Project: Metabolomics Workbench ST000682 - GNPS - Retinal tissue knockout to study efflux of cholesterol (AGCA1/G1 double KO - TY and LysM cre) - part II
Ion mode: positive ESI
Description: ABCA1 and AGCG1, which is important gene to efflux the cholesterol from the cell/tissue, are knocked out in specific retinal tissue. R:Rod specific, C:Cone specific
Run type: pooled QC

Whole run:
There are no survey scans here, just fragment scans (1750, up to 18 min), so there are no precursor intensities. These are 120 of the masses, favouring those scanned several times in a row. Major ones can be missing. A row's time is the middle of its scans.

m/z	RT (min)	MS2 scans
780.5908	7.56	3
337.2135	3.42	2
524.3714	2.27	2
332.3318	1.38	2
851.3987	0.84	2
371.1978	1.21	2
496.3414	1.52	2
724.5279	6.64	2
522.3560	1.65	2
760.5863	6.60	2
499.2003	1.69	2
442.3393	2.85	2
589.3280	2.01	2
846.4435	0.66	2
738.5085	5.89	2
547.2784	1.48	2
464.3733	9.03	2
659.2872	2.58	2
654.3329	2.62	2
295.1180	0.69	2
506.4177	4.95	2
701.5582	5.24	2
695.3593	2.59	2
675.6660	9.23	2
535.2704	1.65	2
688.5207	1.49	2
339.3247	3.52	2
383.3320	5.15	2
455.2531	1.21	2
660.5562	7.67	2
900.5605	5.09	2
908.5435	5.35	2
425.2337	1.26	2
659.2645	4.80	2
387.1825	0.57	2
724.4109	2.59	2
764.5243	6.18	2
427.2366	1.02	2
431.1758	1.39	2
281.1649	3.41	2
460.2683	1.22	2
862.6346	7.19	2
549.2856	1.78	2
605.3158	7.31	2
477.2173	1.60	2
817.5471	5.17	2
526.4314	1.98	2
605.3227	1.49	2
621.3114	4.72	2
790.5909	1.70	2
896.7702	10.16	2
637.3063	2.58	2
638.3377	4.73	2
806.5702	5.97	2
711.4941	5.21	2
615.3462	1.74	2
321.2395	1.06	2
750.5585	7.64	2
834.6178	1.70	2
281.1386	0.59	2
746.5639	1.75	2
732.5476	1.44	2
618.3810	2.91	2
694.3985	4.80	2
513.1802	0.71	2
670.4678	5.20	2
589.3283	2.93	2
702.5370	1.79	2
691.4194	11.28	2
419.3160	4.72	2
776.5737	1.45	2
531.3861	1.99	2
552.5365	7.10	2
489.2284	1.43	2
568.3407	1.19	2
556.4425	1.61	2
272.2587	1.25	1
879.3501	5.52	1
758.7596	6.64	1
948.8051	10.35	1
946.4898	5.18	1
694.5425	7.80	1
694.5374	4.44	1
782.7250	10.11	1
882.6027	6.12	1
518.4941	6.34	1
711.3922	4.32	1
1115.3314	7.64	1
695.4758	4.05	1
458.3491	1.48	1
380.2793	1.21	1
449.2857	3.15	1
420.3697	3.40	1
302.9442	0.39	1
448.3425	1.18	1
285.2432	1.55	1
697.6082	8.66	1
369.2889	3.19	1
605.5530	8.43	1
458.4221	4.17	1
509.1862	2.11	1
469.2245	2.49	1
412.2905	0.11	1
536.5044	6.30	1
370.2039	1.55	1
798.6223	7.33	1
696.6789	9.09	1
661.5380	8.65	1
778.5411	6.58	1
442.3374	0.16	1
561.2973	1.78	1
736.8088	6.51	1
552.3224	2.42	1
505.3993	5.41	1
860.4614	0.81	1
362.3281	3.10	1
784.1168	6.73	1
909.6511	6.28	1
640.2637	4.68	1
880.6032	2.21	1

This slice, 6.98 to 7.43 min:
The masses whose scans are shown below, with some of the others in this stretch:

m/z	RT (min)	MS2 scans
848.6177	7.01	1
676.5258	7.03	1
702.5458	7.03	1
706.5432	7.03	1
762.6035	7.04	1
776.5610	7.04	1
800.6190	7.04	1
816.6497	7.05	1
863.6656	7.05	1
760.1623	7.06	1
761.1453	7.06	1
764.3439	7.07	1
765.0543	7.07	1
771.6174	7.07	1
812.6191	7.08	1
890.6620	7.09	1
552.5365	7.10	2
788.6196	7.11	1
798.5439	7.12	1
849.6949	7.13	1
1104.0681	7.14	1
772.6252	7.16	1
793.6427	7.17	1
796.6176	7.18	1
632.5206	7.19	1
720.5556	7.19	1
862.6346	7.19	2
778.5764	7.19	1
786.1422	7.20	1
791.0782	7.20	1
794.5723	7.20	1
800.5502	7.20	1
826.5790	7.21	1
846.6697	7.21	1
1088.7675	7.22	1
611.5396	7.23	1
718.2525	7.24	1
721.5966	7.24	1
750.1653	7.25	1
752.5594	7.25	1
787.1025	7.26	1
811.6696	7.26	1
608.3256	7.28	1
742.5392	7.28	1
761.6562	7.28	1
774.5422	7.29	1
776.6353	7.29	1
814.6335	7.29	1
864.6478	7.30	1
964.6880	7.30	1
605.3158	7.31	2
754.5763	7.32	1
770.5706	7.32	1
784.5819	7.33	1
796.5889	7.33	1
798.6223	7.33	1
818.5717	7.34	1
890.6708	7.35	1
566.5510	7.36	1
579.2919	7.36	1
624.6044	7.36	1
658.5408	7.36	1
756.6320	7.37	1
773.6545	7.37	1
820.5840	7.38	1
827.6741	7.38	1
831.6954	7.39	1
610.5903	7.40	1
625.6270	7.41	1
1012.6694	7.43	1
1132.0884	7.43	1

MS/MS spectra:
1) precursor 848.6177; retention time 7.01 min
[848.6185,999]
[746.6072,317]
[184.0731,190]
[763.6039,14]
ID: Ion formula probably C49H87NO8P+.
Peak assignments:
848.6185 precursor
184.0731 C5H15NO4P+

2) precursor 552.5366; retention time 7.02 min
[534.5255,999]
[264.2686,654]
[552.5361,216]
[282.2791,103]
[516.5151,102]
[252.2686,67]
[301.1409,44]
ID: Lipid: Cer 18:1;O2/17:0 (C35H69NO3, [M+H]+). Double-bond positions are not determined.
Peak assignments:
552.5361 precursor
534.5255 C35H68NO2+
516.5151 C35H66NO+
282.2791 C18H36NO+
264.2686 C18H34N+
252.2686 C17H34N+

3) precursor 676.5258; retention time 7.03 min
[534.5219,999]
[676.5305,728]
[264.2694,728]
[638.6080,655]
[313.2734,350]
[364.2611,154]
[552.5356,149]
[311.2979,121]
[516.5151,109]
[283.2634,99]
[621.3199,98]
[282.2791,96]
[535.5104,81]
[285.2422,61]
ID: A weak lead: PE O-32:1, C37H74NO7P, [M+H]+. This scan alone may not settle the call. Estimated probability 0.51.
Peak assignments:
676.5305 precursor
552.5356 C35H70NO3+
535.5104 C35H67O3+
534.5219 C35H68NO2+
516.5151 C35H66NO+
313.2734 C19H37O3+
285.2422 C17H33O3+
283.2634 C18H35O2+
282.2791 C18H36NO+
264.2694 C18H34N+

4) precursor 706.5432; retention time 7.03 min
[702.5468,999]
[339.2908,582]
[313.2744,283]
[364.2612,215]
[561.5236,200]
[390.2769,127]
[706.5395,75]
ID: Ion formula C45H72NO5+; adduct and structure open. Estimated probability 0.93. Class: Glycerolipids. This scan alone may not settle the call.
Peak assignments:
706.5395 precursor
390.2769 C27H36NO+
364.2612 C25H34NO+
339.2908 C21H39O3+
313.2744 C19H37O3+

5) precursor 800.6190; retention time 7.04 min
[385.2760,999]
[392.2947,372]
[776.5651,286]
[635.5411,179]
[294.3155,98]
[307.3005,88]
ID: Ion C45H87NO8P+, likely [M+H]+ of C45H86NO8P; structure open. Estimated probability 0.88. Class: Glycerophospholipids. This scan alone may not settle the call.
Peak assignments:
392.2947 C27H38NO+
307.3005 C21H39O+
294.3155 C20H40N+

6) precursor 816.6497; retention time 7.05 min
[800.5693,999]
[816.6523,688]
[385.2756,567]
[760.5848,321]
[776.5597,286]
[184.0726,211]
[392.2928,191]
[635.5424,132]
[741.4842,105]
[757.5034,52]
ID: Ion formula C46H91NO8P+; adduct and structure open.

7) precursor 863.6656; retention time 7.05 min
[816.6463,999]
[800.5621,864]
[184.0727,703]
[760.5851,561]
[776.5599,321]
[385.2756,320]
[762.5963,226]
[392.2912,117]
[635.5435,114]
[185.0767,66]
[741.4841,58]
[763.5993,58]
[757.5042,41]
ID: A weak lead: PC O-42:7, C50H88NO7P, [M+NH4]+. Estimated probability 0.51.
Peak assignments:
816.6463 C49H89N2O5P+•
776.5599 C45H79NO7P+
762.5963 C49H81NO3P+
760.5851 C45H81N2O5P+•
392.2912 C20H43NO4P+
184.0727 C5H15NO4P+

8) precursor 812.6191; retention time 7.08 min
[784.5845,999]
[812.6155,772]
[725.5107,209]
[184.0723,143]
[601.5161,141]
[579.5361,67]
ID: Ion C46H87NO8P+, likely [M+H]+ of C46H86NO8P; structure open. Estimated probability 0.86. Class: Glycerophospholipids.
Peak assignments:
812.6155 precursor
784.5845 C44H83NO8P+
725.5107 C41H74O8P+
601.5161 C39H69O4+
579.5361 C37H71O4+
184.0723 C5H15NO4P+

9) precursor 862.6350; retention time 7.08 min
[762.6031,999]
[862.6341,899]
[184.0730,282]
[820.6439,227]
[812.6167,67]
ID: Ion C50H89NO8P+, likely [M+H]+ of C50H88NO8P; structure open. Estimated probability 0.91. Class: Glycerophospholipids.
Peak assignments:
862.6341 precursor
812.6167 C46H87NO8P+
184.0730 C5H15NO4P+

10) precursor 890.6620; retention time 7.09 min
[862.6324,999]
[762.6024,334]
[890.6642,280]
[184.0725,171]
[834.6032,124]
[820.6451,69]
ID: Ion formula probably C52H93NO8P+. This scan alone may not settle the call. Estimated probability 0.67.
Peak assignments:
890.6642 precursor
862.6324 C50H89NO8P+
834.6032 C48H85NO8P+
184.0725 C5H15NO4P+

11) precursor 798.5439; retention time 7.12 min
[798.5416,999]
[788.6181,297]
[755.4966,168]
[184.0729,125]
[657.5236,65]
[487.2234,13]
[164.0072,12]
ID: Ion formula C45H78NNaO7P+; adduct and structure open. Estimated probability 0.95. Class: Glycerophospholipids. Another ion of the same compound would help confirm this.
Peak assignments:
798.5416 precursor
755.4966 C43H73NaO7P+
487.2234 C25H37NaO6P+
164.0072 C2H8NNaO4P+

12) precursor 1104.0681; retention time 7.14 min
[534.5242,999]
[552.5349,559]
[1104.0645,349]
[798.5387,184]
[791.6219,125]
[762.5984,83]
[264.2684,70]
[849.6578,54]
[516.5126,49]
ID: Appears at about the same time as scan 2, and the two masses fit one molecule, C35H69NO3, as [M+H]+ there and [2M+H]+ here. That would make the ion C70H139N2O6+.

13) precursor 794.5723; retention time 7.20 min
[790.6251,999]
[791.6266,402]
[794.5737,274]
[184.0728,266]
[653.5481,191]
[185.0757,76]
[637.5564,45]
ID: Ion formula probably C45H81NO8P+. Much of the strong signal is not assigned to this ion.

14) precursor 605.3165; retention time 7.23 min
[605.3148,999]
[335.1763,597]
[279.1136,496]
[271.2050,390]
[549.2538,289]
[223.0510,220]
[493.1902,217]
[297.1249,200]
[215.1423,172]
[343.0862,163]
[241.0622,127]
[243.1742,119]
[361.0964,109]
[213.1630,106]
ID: C33H50O6P2, [M+H]+: Bis (2,4-di-tert-butylphenyl) pentaerythritol diphosphite or an isomer (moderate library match). CC(C)(C)c1ccc(OP2OCC3(CO2)COP(Oc2ccc(C(C)(C)C)cc2C(C)(C)C)OC3)c(C(C)(C)C)c1.
Peak assignments:
605.3148 precursor
279.1136 C15H20O3P+
271.2050 C19H27O+
243.1742 C17H23O+
223.0510 C11H12O3P+
215.1423 C15H19O+
213.1630 C16H21+

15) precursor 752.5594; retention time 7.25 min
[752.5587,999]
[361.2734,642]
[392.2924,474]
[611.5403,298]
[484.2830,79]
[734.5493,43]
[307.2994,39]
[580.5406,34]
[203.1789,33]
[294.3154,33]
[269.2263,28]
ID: Ion formula C43H79NO7P+; adduct and structure open. Estimated probability 0.99. Class: Glycerophospholipids.
Peak assignments:
752.5587 precursor
734.5493 C43H77NO6P+
611.5403 C41H71O3+
484.2830 C25H43NO6P+
361.2734 C23H37O3+
307.2994 C21H39O+
294.3154 C20H40N+
269.2263 C20H29+
203.1789 C15H23+

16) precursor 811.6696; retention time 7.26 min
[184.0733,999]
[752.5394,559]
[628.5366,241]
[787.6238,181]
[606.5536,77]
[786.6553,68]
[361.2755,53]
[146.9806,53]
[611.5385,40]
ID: Ion C47H92N2O6P+, likely [M+H]+ of C47H91N2O6P; structure open. Estimated probability 0.96. Class: Sphingolipids.
Peak assignments:
606.5536 C35H77NO4P+
184.0733 C5H15NO4P+

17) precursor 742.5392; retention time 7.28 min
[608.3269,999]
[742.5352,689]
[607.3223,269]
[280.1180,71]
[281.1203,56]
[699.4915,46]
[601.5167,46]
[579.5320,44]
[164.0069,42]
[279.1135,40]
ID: Ion formula probably C39H78NNaO8P+. This scan alone may not settle the call. Much of the strong signal is not assigned to this ion.

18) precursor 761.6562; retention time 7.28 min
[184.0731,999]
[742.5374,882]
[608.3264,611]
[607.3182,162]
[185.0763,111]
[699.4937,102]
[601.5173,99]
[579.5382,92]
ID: [M+H]+ of SM 38:0;O2, C43H89N2O6P (rule-based lipid annotation). Sum composition; the individual chains are not resolved.
Peak assignments:
184.0731 C5H15NO4P+

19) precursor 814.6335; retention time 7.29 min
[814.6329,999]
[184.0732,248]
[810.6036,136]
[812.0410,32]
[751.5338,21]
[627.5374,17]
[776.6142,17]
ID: Fragments are those of a phosphatidylcholine. Mass fits PC 38:2, C46H88NO8P, as [M+H]+. Sum composition; the individual chains are not resolved.
Peak assignments:
814.6329 precursor
776.6142 C43H87NO8P+
184.0732 C5H15NO4P+

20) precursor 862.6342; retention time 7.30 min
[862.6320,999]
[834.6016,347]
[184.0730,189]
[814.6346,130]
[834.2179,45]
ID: Lipid: PC 42:6 (C50H88NO8P, [M+H]+).
Peak assignments:
862.6320 precursor
834.6016 C48H85NO8P+
184.0730 C5H15NO4P+

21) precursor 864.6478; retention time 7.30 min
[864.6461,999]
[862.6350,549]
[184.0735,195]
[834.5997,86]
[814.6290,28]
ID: Ion formula probably C50H91NO8P+. This scan alone may not settle the call.

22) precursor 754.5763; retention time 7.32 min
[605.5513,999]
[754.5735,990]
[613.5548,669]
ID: Ion formula probably C43H81NO7P+. Estimated probability 0.65.
Peak assignments:
754.5735 precursor
613.5548 C41H73O3+
605.5513 C39H73O4+

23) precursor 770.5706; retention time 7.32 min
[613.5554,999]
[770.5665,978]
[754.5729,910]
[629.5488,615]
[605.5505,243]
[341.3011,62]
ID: phosphatidylethanolamine; PE 38:3; C43H80NO8P; [M+H]+.
Peak assignments:
770.5665 precursor
629.5488 C41H73O4+
613.5554 C41H73O3+
605.5505 C39H73O4+

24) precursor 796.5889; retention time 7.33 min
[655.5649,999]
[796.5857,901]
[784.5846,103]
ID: Fragments are those of a phosphatidylethanolamine. Mass fits PE 40:4, C45H82NO8P, as [M+H]+.
Peak assignments:
796.5857 precursor
655.5649 C43H75O4+

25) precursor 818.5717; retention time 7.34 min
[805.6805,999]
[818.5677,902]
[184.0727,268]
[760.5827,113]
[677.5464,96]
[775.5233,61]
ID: Comes out with scan 24, and the two masses fit one molecule, C45H82NO8P, as [M+H]+ there and [M+Na]+ here. The ion is then C45H82NNaO8P+.

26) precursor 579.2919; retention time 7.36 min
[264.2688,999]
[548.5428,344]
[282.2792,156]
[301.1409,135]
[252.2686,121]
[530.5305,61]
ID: Ion formula probably C32H44NaO8+. This scan alone may not settle the call. Much of the strong signal is not assigned to this ion.

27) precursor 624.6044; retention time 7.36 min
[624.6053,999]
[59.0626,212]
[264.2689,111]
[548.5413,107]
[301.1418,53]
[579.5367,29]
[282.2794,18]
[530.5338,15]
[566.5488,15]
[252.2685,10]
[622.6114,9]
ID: Reads as inorganic or metal-containing ion. This scan alone may not settle the call. Estimated probability 0.78.

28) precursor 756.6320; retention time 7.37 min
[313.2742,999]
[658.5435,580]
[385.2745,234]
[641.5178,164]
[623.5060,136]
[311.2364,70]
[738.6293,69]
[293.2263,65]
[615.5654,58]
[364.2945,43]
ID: Likely the lipid HexCer 38:1;O2 (C44H85NO8, [M+H]+). Estimated probability 0.76.
Peak assignments:
658.5435 C41H72NO5+
385.2745 C25H37O3+
313.2742 C19H37O3+
311.2364 C22H31O+
293.2263 C22H29+

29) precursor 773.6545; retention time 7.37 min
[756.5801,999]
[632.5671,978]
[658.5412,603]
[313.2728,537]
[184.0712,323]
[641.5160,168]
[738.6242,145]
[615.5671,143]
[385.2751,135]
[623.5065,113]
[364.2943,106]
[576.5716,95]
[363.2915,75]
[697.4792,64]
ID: Elutes with scan 28, and the two masses fit one molecule, C44H85NO8, as [M+H]+ there and [M+NH4]+ here. Going by this scan only: Ion formula probably C44H90N2O6P+.

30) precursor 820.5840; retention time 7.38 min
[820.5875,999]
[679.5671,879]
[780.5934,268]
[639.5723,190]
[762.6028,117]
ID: PE 42:6, C47H82NO8P, [M+H]+; phosphatidylethanolamine by its class-specific fragments.
Peak assignments:
820.5875 precursor
679.5671 C45H75O4+
639.5723 C43H75O3+

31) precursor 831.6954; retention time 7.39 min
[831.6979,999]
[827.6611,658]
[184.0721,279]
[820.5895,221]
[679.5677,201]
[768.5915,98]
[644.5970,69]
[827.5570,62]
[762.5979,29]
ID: Ion formula probably C47H96N2O7P+.

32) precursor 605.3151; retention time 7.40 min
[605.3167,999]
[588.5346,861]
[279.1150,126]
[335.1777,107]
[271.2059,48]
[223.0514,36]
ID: Ion formula C33H51O6P2+; adduct and structure open.

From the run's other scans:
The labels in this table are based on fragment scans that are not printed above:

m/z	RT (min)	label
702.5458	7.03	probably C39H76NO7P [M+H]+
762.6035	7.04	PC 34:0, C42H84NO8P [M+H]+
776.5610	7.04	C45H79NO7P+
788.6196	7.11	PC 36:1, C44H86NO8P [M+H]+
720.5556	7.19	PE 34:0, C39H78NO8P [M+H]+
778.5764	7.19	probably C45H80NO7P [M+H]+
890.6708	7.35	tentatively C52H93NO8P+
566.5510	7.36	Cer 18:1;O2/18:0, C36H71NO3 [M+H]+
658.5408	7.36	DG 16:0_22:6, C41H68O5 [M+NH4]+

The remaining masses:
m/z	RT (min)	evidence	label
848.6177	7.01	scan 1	tentatively C49H87NO8P+
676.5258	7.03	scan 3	tentatively PE O-32:1, C37H74NO7P [M+H]+
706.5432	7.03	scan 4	probably C45H72NO5+
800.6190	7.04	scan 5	probably C45H86NO8P [M+H]+
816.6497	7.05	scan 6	probably C46H91NO8P+
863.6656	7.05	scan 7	tentatively PC O-42:7, C50H88NO7P [M+NH4]+
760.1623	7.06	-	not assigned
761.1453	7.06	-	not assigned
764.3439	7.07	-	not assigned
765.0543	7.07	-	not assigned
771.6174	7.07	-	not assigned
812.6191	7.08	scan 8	probably C46H86NO8P [M+H]+
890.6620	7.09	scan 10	tentatively C52H93NO8P+
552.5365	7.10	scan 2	Cer 18:1;O2/17:0, C35H69NO3 [M+H]+
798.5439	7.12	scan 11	probably C45H78NNaO7P+
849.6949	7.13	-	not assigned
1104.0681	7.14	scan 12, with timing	probably [2M+H]+ of the molecule that gives 552.5365 (Cer 18:1;O2/17:0)
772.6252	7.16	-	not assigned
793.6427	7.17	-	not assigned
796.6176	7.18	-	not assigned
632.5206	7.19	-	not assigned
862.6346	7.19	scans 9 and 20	PC 42:6, C50H88NO8P [M+H]+
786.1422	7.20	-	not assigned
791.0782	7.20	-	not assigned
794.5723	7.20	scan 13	tentatively C45H81NO8P+ (the spectrum may be mixed)
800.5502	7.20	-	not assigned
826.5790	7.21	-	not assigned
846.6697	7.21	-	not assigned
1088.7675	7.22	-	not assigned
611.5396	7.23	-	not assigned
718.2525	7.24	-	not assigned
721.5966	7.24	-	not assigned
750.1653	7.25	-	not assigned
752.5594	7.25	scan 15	C43H79NO7P+
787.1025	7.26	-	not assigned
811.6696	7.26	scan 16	probably C47H91N2O6P [M+H]+
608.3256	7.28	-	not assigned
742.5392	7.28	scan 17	tentatively C39H78NNaO8P+ (the spectrum may be mixed)
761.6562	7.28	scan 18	SM 38:0;O2, C43H89N2O6P [M+H]+
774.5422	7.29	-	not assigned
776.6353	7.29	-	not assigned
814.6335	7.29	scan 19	PC 38:2, C46H88NO8P [M+H]+
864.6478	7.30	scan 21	tentatively C50H91NO8P+
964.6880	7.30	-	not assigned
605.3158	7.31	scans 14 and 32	tentatively Bis (2,4-di-tert-butylphenyl) pentaerythritol diphosphite or an isomer, C33H50O6P2 [M+H]+, usually a lab contaminant
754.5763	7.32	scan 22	tentatively C43H81NO7P+
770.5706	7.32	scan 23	PE 38:3, C43H80NO8P [M+H]+
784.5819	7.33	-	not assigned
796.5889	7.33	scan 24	PE 40:4, C45H82NO8P [M+H]+
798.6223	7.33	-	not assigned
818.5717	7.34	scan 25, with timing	probably [M+Na]+ of the molecule that gives 796.5889 (PE 40:4)
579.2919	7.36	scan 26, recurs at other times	tentatively C32H44NaO8+ (the spectrum may be mixed) (perhaps background, or a peak's tail)
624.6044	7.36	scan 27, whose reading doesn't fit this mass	not assigned
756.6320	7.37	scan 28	likely HexCer 38:1;O2, C44H85NO8 [M+H]+
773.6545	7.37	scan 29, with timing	tentatively C44H90N2O6P+, though it may just be [M+NH4]+ of the molecule that gives 756.6320 (likely HexCer 38:1;O2)
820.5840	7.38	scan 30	PE 42:6, C47H82NO8P [M+H]+
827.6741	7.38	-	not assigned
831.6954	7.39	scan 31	tentatively C47H96N2O7P+
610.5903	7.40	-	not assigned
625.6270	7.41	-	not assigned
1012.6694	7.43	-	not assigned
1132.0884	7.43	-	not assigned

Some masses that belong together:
- At 7.10 min, 2 masses probably come from one molecule, Cer 18:1;O2/17:0 (C35H69NO3): 552.5365 [M+H]+ and 1104.0681 [2M+H]+.
- At 7.33 min, 2 masses probably come from one molecule, PE 40:4 (C45H82NO8P): 796.5889 [M+H]+ and 818.5717 [M+Na]+.